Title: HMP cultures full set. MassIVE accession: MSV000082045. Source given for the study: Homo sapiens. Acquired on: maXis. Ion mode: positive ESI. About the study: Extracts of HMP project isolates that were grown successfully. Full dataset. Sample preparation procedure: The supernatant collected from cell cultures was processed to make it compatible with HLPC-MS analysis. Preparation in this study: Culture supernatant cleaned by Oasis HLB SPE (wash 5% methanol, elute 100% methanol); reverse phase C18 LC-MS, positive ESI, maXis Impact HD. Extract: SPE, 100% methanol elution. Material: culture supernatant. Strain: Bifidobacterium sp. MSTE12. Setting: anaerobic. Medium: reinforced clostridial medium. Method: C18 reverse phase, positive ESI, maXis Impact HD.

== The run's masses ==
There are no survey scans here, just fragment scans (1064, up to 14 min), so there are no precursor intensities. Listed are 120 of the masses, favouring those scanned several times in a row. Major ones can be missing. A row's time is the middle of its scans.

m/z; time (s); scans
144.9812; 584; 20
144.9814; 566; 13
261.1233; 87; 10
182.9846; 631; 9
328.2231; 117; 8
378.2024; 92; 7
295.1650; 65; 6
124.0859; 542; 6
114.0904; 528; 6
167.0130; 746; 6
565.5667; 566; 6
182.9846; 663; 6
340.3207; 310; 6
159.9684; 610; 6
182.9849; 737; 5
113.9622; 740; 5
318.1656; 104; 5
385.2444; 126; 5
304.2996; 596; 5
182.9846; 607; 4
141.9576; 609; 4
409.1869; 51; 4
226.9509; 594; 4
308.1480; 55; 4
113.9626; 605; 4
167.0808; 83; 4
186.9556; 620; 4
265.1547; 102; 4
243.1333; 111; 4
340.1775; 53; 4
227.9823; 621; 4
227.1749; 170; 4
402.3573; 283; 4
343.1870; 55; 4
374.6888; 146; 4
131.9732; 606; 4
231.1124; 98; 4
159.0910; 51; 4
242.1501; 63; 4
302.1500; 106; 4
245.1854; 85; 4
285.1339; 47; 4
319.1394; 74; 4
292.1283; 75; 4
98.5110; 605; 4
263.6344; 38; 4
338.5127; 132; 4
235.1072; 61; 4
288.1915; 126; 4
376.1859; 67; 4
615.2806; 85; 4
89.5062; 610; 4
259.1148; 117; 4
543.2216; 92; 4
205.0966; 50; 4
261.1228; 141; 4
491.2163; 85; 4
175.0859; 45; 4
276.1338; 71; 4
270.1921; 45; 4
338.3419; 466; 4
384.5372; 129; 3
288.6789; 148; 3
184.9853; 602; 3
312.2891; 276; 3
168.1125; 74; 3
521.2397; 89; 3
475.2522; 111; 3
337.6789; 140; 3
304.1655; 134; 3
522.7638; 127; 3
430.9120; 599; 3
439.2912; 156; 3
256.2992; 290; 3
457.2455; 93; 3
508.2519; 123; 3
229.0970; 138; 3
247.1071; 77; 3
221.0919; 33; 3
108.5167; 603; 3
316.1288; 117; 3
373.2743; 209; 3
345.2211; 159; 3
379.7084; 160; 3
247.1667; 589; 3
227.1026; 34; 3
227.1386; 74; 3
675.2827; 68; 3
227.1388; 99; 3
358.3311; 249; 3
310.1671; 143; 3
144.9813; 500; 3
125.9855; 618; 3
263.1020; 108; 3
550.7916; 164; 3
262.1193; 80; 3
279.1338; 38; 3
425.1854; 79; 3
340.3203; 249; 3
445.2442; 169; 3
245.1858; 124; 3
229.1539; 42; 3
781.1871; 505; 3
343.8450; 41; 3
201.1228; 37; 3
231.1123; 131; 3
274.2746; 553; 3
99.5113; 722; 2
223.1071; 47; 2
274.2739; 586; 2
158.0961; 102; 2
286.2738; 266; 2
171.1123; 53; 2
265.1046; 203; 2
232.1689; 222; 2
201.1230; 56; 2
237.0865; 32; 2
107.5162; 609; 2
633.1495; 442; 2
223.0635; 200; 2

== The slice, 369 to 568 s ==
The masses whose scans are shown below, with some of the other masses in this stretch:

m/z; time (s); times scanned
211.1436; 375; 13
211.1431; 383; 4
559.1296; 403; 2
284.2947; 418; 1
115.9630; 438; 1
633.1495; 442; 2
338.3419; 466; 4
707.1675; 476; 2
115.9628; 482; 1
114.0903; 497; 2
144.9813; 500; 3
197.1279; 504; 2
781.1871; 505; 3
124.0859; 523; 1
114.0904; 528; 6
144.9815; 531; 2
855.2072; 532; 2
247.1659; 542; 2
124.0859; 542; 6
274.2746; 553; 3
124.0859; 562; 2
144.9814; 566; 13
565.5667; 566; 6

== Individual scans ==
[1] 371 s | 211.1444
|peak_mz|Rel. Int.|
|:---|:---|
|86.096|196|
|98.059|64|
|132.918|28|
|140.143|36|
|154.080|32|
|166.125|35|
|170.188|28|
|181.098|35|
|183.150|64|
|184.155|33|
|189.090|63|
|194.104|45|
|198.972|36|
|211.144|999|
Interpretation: C11H19N2O2+; most likely C11H18N2O2 as [M+H]+. No structure assigned.

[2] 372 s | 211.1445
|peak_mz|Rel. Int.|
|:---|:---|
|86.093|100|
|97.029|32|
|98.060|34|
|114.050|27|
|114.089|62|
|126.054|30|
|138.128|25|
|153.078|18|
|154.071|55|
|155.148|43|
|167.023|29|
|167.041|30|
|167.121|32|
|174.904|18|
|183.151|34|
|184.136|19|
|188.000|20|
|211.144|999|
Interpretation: Best ion formula, uncertain: C11H19N2O2+.

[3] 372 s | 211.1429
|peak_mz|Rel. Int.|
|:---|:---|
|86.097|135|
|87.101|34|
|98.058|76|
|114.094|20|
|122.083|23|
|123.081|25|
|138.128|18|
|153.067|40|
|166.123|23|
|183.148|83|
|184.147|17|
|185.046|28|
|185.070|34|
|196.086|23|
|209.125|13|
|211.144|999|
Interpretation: Tentatively Cyclo(proline-leucine), CC(C)CC1NC(=O)C2CCCN2C1=O or a related isomer (C11H18N2O2, [M+H]+). (p = 0.63). Class: Carboxylic acids and derivatives.
Peaks: 211.144 C11H19N2O2+ (precursor) | 183.148 C10H19N2O+ loss of CO | 166.123 C10H16NO+ loss of CH3NO | 138.128 C9H16N+ loss of C2H3NO2 | 123.081 C8H11O+ loss of C3H8N2O | 122.083 C7H10N2+• | 86.097 C5H12N+
Candidates for C11H18N2O2 [M+H]+, with the chance of each: Cyclo(proline-leucine), CC(C)CC1NC(=O)C2CCCN2C1=O, p=0.43 | CCCCC1NC(=O)C2CCCN2C1=O, p=0.11 | something else, p=0.46

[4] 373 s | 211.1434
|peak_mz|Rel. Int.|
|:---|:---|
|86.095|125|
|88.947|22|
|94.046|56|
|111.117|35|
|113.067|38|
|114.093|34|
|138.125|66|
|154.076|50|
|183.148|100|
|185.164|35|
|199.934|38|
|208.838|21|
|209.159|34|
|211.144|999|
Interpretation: Ion formula C11H19N2O2+; adduct and structure open.

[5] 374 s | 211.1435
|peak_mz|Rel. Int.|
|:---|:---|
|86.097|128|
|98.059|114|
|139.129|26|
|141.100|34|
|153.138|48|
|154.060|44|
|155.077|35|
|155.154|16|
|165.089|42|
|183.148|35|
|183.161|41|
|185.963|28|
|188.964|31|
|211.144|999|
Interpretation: C11H19N2O2+; most likely C11H18N2O2 as [M+H]+. No structure assigned. (p = 0.87). Class: Carboxylic acids and derivatives.
Peaks: 211.144 C11H19N2O2+ (precursor) | 183.148 C10H19N2O+ loss of CO | 165.089 C10H13O2+ loss of CH6N2 | 155.154 C9H19N2+ loss of C2O2 | 153.138 C9H17N2+ loss of C2H2O2 | 98.059 C5H8NO+ | 86.097 C5H12N+

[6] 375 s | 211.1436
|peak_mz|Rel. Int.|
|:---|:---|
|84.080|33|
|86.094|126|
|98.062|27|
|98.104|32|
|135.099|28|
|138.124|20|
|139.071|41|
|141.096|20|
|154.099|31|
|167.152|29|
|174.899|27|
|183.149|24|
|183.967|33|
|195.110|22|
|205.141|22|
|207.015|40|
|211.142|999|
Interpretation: Ion formula C11H19N2O2+; adduct and structure open. This scan alone may not settle the call.

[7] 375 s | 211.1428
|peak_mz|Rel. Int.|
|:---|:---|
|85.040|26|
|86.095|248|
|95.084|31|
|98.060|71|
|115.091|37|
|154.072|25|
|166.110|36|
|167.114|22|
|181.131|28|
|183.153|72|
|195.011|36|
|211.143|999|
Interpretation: Ion formula C11H19N2O2+; adduct and structure open. This scan alone may not settle the call.

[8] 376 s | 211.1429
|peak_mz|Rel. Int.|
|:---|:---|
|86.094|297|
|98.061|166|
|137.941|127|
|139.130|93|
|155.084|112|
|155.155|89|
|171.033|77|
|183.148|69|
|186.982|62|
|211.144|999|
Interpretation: Best ion formula, uncertain: C11H19N2O2+.

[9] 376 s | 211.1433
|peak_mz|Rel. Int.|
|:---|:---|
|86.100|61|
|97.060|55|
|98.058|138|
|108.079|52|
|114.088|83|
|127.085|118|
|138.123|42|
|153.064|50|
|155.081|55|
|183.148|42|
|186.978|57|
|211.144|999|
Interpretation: Ion formula C11H19N2O2+; adduct and structure open.

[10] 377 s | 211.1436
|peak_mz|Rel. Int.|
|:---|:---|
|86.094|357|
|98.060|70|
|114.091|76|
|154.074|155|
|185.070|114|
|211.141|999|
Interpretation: C11H19N2O2+; most likely C11H18N2O2 as [M+H]+. No structure assigned.

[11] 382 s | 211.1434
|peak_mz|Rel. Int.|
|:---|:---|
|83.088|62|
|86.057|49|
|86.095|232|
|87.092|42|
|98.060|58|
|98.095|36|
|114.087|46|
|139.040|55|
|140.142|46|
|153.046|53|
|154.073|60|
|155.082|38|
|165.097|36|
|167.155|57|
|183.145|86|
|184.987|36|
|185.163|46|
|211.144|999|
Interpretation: C11H19N2O2+; most likely C11H18N2O2 as [M+H]+. No structure assigned.

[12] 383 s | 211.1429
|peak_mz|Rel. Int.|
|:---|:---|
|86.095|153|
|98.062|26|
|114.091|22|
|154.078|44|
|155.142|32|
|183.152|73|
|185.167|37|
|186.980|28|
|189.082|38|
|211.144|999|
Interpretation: Tentatively Cyclo(proline-leucine), CC(C)CC1NC(=O)C2CCCN2C1=O or a related isomer (C11H18N2O2, [M+H]+).

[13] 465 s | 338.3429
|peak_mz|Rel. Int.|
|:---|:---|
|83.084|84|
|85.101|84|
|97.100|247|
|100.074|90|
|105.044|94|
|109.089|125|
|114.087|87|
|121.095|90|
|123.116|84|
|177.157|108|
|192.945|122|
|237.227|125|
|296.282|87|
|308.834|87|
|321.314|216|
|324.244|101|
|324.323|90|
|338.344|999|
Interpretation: Losses from the precursor: NH3 to 321.314. By mass alone: 123.116 C9H15+, 121.095 C4H13N2O2+, 97.100 C7H13+, 85.101 C6H13+, 83.084 C6H11+. Formula: undetermined. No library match.

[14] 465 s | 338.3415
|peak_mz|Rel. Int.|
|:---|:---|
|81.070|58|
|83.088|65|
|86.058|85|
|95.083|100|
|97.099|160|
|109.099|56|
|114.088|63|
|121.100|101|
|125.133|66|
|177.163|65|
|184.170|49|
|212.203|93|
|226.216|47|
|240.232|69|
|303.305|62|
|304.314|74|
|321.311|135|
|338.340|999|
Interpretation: Ion formula C22H44NO+; adduct and structure open.

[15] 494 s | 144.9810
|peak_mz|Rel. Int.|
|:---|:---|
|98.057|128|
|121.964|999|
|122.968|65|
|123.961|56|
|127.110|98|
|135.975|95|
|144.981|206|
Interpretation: Reads as inorganic or metal-containing ion. (p = 0.80)

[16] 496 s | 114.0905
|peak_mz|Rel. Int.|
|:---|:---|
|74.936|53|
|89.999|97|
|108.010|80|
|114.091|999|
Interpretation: Best ion formula, uncertain: C6H12NO+.

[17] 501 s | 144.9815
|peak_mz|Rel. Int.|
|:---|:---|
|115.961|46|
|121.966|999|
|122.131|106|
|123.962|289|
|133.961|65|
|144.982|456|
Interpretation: Ion formula C2H7ClO3P+; adduct and structure open. Some main peaks are unassigned, so the spectrum may be mixed.

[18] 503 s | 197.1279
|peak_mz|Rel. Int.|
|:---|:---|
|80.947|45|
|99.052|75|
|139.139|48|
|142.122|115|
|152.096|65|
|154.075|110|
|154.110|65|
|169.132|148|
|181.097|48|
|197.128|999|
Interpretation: Best ion formula, uncertain: C10H17N2O2+. (p = 0.70).
Peaks: 197.128 C10H17N2O2+ (precursor) | 181.097 C9H13N2O2+ loss of CH4 | 169.132 C9H17N2O+ loss of CO | 142.122 C8H16NO+ loss of C2HNO

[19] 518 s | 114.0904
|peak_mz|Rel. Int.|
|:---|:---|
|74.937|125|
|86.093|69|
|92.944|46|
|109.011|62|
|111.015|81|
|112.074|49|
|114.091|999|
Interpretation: Ion formula C6H12NO+; adduct and structure open. This scan alone may not settle the call.

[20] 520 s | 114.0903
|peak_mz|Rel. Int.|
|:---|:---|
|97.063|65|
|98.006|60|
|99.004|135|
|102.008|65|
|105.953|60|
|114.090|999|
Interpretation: Ion formula C6H12NO+; adduct and structure open. This scan alone may not settle the call.

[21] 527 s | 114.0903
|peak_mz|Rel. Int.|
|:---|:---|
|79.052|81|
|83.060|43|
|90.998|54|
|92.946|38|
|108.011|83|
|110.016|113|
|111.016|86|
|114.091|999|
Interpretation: Best ion formula, uncertain: C6H12NO+. This scan alone may not settle the call.

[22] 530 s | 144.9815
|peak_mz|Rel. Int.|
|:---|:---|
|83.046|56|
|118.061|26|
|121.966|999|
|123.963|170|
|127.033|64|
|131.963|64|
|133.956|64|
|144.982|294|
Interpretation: Reads as inorganic or metal-containing ion. (p = 0.80)

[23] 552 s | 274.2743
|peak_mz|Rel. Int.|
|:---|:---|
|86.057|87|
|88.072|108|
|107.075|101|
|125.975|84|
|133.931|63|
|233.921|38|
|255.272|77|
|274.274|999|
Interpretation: Best ion formula, uncertain: C16H36NO2+.

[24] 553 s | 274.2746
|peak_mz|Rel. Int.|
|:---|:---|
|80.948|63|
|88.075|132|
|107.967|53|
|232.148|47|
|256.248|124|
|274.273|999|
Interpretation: Ion formula C16H36NO2+; adduct and structure open.

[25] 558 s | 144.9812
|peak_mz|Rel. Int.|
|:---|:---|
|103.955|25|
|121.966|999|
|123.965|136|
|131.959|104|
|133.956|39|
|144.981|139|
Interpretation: Reads as inorganic or metal-containing ion. (p = 0.80)

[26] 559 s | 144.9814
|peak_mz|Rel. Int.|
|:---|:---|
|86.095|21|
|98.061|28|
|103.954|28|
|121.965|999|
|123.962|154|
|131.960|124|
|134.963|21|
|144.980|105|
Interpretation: Reads as inorganic or metal-containing ion. (p = 0.80)

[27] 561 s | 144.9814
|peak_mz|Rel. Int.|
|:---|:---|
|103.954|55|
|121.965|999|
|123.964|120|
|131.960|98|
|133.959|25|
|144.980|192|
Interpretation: Reads as inorganic or metal-containing ion. (p = 0.80)

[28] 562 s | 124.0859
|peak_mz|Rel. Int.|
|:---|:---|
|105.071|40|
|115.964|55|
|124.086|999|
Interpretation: Ion formula C6H10N3+; adduct and structure open. This scan alone may not settle the call.

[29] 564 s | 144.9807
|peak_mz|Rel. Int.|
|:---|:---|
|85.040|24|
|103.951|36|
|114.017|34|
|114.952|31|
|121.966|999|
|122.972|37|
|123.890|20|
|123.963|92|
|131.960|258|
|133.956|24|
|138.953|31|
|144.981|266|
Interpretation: Reads as inorganic or metal-containing ion. (p = 0.80)

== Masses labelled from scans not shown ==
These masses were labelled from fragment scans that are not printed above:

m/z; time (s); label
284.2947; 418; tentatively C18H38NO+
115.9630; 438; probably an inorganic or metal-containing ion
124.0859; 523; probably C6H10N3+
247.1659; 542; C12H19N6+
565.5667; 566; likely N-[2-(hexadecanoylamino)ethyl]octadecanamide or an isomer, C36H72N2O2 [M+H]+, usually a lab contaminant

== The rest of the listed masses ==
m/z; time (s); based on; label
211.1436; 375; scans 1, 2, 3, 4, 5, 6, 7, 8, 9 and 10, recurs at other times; tentatively Cyclo(proline-leucine) or an isomer, C11H18N2O2 [M+H]+ (perhaps background, or a peak's tail)
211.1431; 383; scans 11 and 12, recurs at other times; tentatively Cyclo(proline-leucine) or an isomer, C11H18N2O2 [M+H]+ (perhaps background, or a peak's tail)
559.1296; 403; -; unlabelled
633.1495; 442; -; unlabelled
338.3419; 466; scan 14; probably C22H44NO+
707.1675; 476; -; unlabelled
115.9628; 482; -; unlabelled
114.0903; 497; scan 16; tentatively C6H12NO+
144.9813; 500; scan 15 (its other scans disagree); probably an inorganic or metal-containing ion
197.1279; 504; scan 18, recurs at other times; tentatively C10H17N2O2+ (perhaps background, or a peak's tail)
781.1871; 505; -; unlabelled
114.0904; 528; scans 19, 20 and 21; probably C6H12NO+
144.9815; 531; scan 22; probably an inorganic or metal-containing ion
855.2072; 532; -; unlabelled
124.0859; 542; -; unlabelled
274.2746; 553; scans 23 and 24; tentatively C16H36NO2+
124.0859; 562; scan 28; probably C6H10N3+
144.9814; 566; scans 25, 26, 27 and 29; probably an inorganic or metal-containing ion